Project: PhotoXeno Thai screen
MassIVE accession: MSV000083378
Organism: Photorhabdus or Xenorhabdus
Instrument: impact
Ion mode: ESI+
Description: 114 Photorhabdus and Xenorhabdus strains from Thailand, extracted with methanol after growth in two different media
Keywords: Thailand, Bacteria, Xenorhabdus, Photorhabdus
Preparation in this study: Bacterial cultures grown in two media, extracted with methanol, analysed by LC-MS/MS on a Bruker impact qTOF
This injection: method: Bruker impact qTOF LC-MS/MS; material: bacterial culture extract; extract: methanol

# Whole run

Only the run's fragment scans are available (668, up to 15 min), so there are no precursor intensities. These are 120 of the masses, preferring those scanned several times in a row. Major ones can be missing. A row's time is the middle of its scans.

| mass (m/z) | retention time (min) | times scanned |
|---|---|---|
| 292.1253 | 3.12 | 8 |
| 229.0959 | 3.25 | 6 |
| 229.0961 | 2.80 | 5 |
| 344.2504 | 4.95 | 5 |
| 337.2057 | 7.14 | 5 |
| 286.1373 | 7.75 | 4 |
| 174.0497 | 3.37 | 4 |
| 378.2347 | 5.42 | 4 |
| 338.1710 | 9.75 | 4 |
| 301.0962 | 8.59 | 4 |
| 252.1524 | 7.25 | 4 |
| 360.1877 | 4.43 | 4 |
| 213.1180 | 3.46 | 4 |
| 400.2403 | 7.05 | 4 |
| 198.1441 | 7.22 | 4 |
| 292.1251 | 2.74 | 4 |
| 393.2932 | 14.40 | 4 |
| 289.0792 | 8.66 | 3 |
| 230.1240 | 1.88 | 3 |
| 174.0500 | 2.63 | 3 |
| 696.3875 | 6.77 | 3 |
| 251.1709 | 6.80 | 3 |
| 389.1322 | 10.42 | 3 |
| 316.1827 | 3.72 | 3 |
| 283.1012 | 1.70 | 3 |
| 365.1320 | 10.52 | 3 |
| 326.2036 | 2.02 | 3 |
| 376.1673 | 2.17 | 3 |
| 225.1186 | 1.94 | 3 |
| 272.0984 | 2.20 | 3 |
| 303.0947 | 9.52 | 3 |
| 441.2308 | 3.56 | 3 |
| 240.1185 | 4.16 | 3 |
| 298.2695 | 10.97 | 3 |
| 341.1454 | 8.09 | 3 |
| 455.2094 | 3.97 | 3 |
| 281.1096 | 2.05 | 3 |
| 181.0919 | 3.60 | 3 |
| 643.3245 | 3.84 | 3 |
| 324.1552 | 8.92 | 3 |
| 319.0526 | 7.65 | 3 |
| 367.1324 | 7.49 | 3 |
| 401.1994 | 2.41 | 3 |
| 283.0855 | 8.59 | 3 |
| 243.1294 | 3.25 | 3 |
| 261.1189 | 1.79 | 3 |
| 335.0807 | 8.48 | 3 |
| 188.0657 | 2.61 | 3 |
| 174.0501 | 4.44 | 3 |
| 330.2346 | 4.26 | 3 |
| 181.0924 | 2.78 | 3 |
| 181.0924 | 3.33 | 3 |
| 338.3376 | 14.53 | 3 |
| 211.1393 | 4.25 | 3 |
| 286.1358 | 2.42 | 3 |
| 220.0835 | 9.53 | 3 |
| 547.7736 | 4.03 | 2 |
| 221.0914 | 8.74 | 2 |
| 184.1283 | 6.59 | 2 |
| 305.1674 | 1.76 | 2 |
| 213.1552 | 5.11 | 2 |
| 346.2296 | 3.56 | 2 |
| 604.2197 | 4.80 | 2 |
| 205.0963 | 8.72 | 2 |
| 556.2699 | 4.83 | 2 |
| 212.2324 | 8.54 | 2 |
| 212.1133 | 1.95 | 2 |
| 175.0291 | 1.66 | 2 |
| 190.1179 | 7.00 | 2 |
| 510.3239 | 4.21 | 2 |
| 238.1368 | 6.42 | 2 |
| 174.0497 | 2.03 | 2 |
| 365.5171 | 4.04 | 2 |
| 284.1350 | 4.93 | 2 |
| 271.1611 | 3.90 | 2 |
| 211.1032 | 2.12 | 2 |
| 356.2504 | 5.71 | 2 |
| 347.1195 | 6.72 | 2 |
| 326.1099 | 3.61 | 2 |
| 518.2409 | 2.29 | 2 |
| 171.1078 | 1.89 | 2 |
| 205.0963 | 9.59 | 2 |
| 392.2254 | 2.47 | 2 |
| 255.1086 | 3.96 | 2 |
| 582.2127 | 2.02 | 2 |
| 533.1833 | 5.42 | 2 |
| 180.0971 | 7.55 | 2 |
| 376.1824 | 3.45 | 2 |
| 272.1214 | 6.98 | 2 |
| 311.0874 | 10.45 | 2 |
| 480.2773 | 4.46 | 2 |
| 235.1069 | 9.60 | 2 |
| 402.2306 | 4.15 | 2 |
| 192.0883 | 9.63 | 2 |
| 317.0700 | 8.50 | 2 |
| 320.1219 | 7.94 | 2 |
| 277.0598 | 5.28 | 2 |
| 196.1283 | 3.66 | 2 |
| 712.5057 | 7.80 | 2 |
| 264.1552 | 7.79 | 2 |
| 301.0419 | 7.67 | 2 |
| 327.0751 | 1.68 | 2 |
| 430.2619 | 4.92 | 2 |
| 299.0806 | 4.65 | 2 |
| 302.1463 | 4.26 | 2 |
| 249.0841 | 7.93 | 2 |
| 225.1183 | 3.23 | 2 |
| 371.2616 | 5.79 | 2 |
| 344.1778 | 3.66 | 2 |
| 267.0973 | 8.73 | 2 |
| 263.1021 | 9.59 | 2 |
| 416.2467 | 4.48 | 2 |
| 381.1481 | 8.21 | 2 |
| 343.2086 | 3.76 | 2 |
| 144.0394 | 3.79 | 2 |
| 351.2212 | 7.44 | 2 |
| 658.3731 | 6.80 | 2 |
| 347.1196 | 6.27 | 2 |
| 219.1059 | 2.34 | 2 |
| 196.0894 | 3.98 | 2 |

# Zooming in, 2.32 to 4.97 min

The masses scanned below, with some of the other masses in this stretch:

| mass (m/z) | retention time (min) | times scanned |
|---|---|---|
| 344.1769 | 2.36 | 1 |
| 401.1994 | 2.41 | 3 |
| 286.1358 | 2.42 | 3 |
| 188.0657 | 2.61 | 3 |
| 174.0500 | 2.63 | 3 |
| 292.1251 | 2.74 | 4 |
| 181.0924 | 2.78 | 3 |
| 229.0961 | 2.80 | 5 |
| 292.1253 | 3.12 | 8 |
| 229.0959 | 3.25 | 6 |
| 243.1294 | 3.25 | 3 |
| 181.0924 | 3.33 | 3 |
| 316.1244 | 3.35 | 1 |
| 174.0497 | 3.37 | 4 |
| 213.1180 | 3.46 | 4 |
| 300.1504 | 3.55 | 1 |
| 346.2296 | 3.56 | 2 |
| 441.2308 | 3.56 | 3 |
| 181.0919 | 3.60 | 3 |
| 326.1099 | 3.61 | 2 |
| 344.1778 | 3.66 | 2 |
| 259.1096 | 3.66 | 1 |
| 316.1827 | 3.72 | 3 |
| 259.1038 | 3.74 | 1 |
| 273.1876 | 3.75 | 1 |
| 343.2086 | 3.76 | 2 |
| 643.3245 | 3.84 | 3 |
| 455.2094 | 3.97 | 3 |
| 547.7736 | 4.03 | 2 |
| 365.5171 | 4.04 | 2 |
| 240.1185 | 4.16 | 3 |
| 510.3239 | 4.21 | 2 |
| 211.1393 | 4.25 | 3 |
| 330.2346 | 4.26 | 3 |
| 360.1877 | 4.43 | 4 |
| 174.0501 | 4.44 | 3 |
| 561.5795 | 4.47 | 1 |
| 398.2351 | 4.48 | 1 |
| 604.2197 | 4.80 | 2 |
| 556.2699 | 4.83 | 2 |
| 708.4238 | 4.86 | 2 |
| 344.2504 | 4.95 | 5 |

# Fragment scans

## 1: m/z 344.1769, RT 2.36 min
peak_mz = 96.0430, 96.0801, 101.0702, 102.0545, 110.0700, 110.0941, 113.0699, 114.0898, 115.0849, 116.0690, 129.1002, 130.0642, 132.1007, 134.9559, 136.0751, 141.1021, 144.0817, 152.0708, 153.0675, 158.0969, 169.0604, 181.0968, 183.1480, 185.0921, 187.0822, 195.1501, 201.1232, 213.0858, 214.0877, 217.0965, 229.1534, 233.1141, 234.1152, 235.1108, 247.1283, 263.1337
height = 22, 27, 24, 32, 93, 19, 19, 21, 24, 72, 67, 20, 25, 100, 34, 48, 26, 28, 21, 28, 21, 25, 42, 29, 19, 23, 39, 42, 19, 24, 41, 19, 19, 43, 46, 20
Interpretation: Small ions: 116.0690 C5H10NO2+, 115.0849 C5H11N2O+, 102.0545 C4H8NO2+, 101.0702 C4H9N2O+. No confident formula. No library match.

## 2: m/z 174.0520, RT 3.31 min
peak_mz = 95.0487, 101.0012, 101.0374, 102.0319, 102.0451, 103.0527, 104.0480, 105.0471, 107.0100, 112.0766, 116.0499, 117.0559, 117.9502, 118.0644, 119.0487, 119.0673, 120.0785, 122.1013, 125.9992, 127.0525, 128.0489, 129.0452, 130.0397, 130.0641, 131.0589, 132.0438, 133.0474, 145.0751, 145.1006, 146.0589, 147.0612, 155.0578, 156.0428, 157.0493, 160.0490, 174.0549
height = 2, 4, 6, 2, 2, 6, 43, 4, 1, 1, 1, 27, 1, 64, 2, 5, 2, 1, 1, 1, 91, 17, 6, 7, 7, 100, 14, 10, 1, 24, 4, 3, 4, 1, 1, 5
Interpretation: Formula candidates: C10H8NO2+ 0.87. Top candidate: [M+H]+ of C10H7NO2. Under C10H8NO2+: peaks explained: 146.0589 C9H8NO+, 132.0438 C8H6NO+, 130.0641 C9H8N+, 128.0489 C9H6N+, 118.0644 C8H8N+, 104.0480 C7H6N+, 103.0527 C8H7+, 101.0374 C8H5+. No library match.

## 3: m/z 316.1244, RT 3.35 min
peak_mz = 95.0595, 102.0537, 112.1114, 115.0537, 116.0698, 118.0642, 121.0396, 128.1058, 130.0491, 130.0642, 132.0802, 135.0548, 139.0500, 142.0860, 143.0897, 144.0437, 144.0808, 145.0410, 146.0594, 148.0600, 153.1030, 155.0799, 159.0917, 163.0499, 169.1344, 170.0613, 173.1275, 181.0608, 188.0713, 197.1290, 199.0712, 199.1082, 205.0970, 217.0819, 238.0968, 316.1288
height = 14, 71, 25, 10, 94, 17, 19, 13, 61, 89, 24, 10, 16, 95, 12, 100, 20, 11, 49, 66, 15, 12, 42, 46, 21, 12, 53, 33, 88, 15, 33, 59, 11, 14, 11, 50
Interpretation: Small ions: 169.1344 C9H17N2O+, 153.1030 C8H13N2O+, 116.0698 C5H10NO2+, 112.1114 C7H14N+, 102.0537 C4H8NO2+. No confident formula. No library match.

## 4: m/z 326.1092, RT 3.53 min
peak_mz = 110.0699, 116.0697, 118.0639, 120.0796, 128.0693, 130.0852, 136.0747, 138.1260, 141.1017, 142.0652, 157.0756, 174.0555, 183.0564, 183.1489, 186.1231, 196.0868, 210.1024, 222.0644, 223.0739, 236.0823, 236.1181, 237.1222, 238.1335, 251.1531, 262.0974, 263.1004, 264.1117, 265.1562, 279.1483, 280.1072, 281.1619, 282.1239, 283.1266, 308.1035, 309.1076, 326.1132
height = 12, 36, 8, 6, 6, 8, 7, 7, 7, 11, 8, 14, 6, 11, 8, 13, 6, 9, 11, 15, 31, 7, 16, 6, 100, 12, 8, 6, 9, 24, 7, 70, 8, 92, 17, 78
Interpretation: Likely calcium adduct ion: CaC14H24NO3S+. Estimated probability 0.63.

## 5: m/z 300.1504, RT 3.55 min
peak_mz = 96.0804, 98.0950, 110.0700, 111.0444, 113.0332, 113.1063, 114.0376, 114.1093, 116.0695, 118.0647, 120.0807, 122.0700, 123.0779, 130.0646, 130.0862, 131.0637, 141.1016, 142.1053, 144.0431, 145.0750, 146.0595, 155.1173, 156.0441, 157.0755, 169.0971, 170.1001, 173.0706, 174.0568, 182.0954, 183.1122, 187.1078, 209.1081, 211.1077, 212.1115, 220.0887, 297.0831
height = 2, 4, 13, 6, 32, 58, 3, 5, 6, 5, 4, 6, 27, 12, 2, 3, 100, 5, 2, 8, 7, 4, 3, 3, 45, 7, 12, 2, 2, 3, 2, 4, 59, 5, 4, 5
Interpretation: Small ions: 116.0695 C5H10NO2+, 113.1063 C6H13N2+. No confident formula. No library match.

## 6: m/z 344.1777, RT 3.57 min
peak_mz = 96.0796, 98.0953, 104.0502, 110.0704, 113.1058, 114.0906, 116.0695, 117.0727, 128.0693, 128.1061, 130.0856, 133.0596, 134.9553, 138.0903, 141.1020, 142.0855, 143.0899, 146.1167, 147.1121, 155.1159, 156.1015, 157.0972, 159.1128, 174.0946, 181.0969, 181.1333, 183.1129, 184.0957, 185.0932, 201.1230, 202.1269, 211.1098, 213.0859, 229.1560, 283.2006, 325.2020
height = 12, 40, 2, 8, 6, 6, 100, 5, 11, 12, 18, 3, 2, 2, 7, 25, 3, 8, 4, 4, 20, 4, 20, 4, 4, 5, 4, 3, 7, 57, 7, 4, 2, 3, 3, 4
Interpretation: C15H26N3O6+; most likely C15H25N3O6 as [M+H]+. No structure assigned. Estimated probability 0.80. Class: Carboxylic acids and derivatives.
Possible structures for C15H25N3O6 [M+H]+ (probability):
- Asp-Ile-Pro, CCC(C)C(NC(=O)C(N)CC(=O)O)C(=O)N1CCCC1C(=O)O 0.28
- Asp-Leu-Pro, CC(C)CC(NC(=O)C(N)CC(=O)O)C(=O)N1CCCC1C(=O)O 0.05
- other 0.67
Peaks:
- 96.0796 C6H10N+
- 98.0953 C6H12N+
- 110.0704 C5H8N3+
- 113.1058 C6H13N2+
- 114.0906 C6H12NO+
- 116.0695 C5H10NO2+
- 128.0693 C6H10NO2+
- 128.1061 C7H14NO+
- 130.0856 C6H12NO2+
- 141.1020 C7H13N2O+
- 142.0855 C7H12NO2+
- 146.1167 C7H16NO2+
- 156.1015 C8H14NO2+
- 157.0972 C7H13N2O2+
- 159.1128 C7H15N2O2+
- 181.0969 C9H13N2O2+
- 181.1333 C10H17N2O+
- 201.1230 C9H17N2O3+

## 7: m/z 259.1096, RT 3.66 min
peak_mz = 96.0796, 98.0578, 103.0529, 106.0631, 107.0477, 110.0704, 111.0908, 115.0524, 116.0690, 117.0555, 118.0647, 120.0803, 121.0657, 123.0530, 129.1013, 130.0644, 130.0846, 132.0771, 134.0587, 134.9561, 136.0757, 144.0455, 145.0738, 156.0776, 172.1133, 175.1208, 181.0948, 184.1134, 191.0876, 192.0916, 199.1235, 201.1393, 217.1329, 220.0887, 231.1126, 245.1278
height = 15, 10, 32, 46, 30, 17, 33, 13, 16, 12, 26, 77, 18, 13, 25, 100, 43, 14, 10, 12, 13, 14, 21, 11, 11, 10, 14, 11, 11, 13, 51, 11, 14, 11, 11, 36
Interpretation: Formula candidates: C11H19N2O3S+ 0.57. Top candidate: [M+H]+ of C11H18N2O3S. Under C11H19N2O3S+: peaks explained: 231.1126 C10H19N2O2S+, 184.1134 C10H18NS+, 181.0948 C9H13N2O2+, 175.1208 C11H15N2+, 172.1133 C9H18NS+, 145.0738 C9H9N2+, 136.0757 C8H10NO+, 134.0587 C8H8NO+, 130.0846 C6H12NO2+, 130.0644 C9H8N+, 129.1013 C6H13N2O+, 123.0530 C6H7N2O+, 118.0647 C8H8N+, 117.0555 C5H9O3+, 116.0690 C5H10NO2+, 115.0524 C9H7+, 111.0908 C6H11N2+, 107.0477 C7H7O+, 106.0631 C7H8N+, 103.0529 C8H7+, 98.0578 C5H8NO+, 96.0796 C6H10N+. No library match.

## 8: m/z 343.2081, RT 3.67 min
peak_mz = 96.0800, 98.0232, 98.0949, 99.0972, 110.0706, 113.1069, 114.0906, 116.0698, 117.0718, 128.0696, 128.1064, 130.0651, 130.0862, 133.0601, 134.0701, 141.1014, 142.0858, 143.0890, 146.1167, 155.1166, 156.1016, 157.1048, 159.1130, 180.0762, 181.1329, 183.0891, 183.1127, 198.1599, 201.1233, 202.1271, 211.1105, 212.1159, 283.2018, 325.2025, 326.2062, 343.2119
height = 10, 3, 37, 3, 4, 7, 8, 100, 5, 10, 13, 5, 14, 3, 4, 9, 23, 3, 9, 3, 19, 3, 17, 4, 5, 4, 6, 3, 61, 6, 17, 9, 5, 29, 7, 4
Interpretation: Small ions: 116.0698 C5H10NO2+, 113.1069 C6H13N2+, 98.0949 C6H12N+. No confident formula. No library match.

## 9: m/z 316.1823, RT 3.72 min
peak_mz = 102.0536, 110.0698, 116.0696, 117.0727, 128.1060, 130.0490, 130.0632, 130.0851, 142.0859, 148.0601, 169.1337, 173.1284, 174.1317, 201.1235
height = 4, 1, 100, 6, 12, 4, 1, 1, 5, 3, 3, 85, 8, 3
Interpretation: C14H26N3O5+; most likely C14H25N3O5 as [M+H]+. No structure assigned. Estimated probability 1.00. Class: Carboxylic acids and derivatives.
Possible structures for C14H25N3O5 [M+H]+ (probability):
- Thr-Val-Pro, CC(C)C(NC(=O)C(N)C(C)O)C(=O)N1CCCC1C(=O)O 0.13
- Ser-Ile-Pro, CCC(C)C(NC(=O)C(N)CO)C(=O)N1CCCC1C(=O)O 0.08
- Ser-Leu-Pro, CC(C)CC(NC(=O)C(N)CO)C(=O)N1CCCC1C(=O)O 0.04
- other 0.75
Peaks:
- 116.0696 C5H10NO2+
- 128.1060 C7H14NO+
- 130.0490 C5H8NO3+
- 142.0859 C7H12NO2+
- 173.1284 C8H17N2O2+

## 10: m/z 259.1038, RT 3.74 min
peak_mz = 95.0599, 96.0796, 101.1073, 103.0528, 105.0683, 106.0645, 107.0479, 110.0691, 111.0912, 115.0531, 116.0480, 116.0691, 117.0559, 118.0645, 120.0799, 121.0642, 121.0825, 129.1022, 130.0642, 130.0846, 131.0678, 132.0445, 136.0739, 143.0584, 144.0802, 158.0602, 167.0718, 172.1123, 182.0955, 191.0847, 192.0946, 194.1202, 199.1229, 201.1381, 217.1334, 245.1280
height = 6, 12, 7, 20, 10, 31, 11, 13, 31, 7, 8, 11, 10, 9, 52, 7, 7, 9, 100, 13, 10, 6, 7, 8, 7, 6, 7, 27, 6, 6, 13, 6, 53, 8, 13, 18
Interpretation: Ion formula probably C14H15N2O3+. This scan alone may not settle the call. Estimated probability 0.81.
Peaks:
- 95.0599 C5H7N2+
- 96.0796 C6H10N+
- 103.0528 C8H7+
- 105.0683 C8H9+
- 106.0645 C7H8N+
- 107.0479 C7H7O+
- 111.0912 C6H11N2+
- 115.0531 C9H7+
- 116.0480 C8H6N+
- 116.0691 C5H10NO2+
- 118.0645 C8H8N+
- 121.0642 C8H9O+
- 130.0642 C9H8N+
- 132.0445 C8H6NO+
- 136.0739 C8H10NO+
- 143.0584 C9H7N2+
- 144.0802 C10H10N+
- 158.0602 C10H8NO+
- 172.1123 C12H14N+ loss of C2HNO3
- 182.0955 C13H12N+ loss of CH3NO3

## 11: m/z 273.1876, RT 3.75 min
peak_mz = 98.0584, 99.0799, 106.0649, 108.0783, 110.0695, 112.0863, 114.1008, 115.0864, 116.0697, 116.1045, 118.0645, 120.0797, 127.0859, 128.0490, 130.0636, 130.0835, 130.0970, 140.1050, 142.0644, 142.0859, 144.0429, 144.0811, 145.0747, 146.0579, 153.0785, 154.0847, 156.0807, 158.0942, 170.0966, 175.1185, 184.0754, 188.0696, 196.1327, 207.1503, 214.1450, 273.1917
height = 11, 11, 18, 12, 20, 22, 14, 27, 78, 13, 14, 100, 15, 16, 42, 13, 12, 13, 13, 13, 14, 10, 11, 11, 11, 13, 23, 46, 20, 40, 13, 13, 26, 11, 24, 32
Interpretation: Ion formula probably C12H25N4O3+. Estimated probability 0.58.
Peaks:
- 98.0584 C5H8NO+
- 99.0799 C6H11O+
- 106.0649 C7H8N+
- 108.0783 C7H10N+
- 110.0695 C5H8N3+
- 112.0863 C5H10N3+
- 114.1008 C5H12N3+
- 115.0864 C5H11N2O+
- 116.0697 C5H10NO2+
- 118.0645 C8H8N+
- 127.0859 C6H11N2O+
- 128.0490 C9H6N+
- 130.0636 C9H8N+
- 130.0970 C5H12N3O+
- 140.1050 C8H14NO+
- 142.0644 C10H8N+
- 142.0859 C7H12NO2+
- 144.0429 C9H6NO+
- 144.0811 C10H10N+
- 145.0747 C9H9N2+
- 154.0847 C8H12NO2+
- 158.0942 C11H12N+
- 175.1185 C6H15N4O2+ loss of C6H10O
- 196.1327 C11H18NO2+ loss of CH7N3O
- 214.1450 C11H20NO3+ loss of CH5N3
- 273.1917 C12H25N4O3+ precursor

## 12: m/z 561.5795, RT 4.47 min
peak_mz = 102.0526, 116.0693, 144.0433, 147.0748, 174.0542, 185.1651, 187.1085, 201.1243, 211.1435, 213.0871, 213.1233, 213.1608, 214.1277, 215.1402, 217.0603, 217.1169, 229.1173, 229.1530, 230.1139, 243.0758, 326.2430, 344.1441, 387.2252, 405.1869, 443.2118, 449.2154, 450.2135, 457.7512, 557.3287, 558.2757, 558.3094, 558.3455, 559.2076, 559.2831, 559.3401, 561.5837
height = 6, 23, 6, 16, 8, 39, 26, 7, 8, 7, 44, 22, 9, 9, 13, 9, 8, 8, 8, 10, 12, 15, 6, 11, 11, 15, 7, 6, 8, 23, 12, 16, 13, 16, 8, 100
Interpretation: Small ions: 116.0693 C5H10NO2+, 102.0526 C4H8NO2+. No confident formula. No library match.

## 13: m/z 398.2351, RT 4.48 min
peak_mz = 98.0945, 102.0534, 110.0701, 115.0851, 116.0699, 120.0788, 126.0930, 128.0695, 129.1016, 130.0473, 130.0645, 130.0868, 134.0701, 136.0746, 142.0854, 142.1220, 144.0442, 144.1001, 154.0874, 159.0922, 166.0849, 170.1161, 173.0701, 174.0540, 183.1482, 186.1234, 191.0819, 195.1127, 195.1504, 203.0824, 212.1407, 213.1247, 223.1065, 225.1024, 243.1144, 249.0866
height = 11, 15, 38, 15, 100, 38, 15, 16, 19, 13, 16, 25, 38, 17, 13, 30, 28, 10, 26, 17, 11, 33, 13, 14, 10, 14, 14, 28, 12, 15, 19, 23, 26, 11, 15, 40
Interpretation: Small ions: 116.0699 C5H10NO2+, 115.0851 C5H11N2O+, 102.0534 C4H8NO2+, 98.0945 C6H12N+. No confident formula. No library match.

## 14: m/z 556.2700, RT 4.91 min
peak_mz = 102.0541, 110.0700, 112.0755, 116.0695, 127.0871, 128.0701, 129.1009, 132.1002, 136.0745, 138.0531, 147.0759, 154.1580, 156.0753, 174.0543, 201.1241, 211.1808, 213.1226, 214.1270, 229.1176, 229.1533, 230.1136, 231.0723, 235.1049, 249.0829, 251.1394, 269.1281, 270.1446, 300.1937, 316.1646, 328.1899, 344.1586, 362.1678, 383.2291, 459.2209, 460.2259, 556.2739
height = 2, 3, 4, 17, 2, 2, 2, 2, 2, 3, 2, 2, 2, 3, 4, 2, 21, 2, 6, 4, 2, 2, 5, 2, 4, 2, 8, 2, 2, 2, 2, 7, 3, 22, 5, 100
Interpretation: C26H39N5NaO7+; most likely C26H39N5O7 as [M+Na]+. No structure assigned. Estimated probability 0.76.
Peaks:
- 102.0541 C4H8NO2+
- 112.0755 C6H10NO+
- 116.0695 C5H10NO2+
- 127.0871 C6H11N2O+
- 128.0701 C6H10NO2+
- 129.1009 C6H13N2O+
- 132.1002 C6H14NO2+
- 136.0745 C8H10NO+
- 154.1580 C10H20N+
- 174.0543 C10H8NO2+
- 211.1808 C12H23N2O+
- 556.2739 C26H39N5NaO7+ precursor

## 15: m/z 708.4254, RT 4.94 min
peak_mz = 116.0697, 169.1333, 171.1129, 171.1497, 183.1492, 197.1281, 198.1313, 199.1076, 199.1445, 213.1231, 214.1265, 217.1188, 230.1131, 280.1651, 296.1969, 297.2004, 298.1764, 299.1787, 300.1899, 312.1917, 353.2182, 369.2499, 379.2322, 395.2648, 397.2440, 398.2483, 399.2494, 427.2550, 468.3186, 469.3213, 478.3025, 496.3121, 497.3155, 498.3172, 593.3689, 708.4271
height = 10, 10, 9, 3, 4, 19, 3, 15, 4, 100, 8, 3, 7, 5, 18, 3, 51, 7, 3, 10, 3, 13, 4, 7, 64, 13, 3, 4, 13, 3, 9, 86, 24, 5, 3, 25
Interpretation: Likely CC(C)C(NC(=O)C(NC(=O)C1CCCN1C(=O)C(N)C(C)O)C(C)C)C(=O)NC(C(=O)N1CCCC1C(=O)N1CCCC1C(=O)O)C(C)C or a close isomer (C34H57N7O9, [M+H]+). Estimated probability 0.79. Class: Polypeptides.
Peaks:
- 116.0697 C5H10NO2+
- 169.1333 C9H17N2O+
- 171.1129 C8H15N2O2+
- 197.1281 C10H17N2O2+
- 199.1076 C9H15N2O3+
- 213.1231 C10H17N2O3+
- 708.4271 C34H58N7O9+ precursor

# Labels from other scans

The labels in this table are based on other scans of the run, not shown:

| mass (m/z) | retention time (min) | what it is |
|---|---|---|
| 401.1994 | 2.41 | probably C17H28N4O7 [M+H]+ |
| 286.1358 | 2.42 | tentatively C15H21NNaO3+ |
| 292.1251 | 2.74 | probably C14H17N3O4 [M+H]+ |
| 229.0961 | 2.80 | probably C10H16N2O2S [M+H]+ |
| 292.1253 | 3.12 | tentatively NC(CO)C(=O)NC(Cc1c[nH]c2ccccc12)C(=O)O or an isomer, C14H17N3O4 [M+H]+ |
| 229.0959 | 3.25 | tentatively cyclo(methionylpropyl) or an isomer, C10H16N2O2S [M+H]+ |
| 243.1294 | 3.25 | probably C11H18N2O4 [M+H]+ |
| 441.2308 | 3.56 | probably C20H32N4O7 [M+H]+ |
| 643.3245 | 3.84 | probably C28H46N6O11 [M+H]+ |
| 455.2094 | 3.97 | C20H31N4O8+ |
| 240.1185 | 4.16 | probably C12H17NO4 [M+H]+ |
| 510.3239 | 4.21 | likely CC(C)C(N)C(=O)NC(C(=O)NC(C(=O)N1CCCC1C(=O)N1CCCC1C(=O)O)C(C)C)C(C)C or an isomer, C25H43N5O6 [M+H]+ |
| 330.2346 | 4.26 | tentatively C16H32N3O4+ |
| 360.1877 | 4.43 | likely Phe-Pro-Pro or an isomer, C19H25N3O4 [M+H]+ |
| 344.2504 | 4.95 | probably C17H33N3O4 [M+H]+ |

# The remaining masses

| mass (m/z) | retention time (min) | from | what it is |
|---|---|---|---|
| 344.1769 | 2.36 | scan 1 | not assigned |
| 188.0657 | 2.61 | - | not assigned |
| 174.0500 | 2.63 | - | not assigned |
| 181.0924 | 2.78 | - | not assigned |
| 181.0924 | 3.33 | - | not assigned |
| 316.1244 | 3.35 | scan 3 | not assigned |
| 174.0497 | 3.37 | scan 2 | not assigned |
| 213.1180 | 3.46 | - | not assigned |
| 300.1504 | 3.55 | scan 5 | not assigned |
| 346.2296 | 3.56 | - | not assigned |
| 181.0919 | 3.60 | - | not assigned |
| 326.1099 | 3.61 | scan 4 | probably a calcium adduct ion |
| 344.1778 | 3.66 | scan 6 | probably C15H25N3O6 [M+H]+ |
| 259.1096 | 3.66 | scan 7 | not assigned |
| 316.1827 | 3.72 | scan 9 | probably C14H25N3O5 [M+H]+ |
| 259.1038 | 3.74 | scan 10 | tentatively C14H15N2O3+ |
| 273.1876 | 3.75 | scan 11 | tentatively C12H25N4O3+ |
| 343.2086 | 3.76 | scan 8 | not assigned |
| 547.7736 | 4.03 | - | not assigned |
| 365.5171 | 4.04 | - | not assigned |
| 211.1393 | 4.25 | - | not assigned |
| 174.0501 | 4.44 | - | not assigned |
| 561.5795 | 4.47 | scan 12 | not assigned |
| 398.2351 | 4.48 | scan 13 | not assigned |
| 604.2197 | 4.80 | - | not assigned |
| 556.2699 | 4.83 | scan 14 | probably C26H39N5O7 [M+Na]+ |
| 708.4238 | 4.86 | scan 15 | likely CC(C)C(NC(=O)C(NC(=O)C1CCCN1C(=O)C(N)C(C)O)C(C)C)C(=O)NC(C(=O)N1CCCC1C(=O)N1CCCC1C(=O)O)C(C)C or an isomer, C34H57N7O9 [M+H]+ |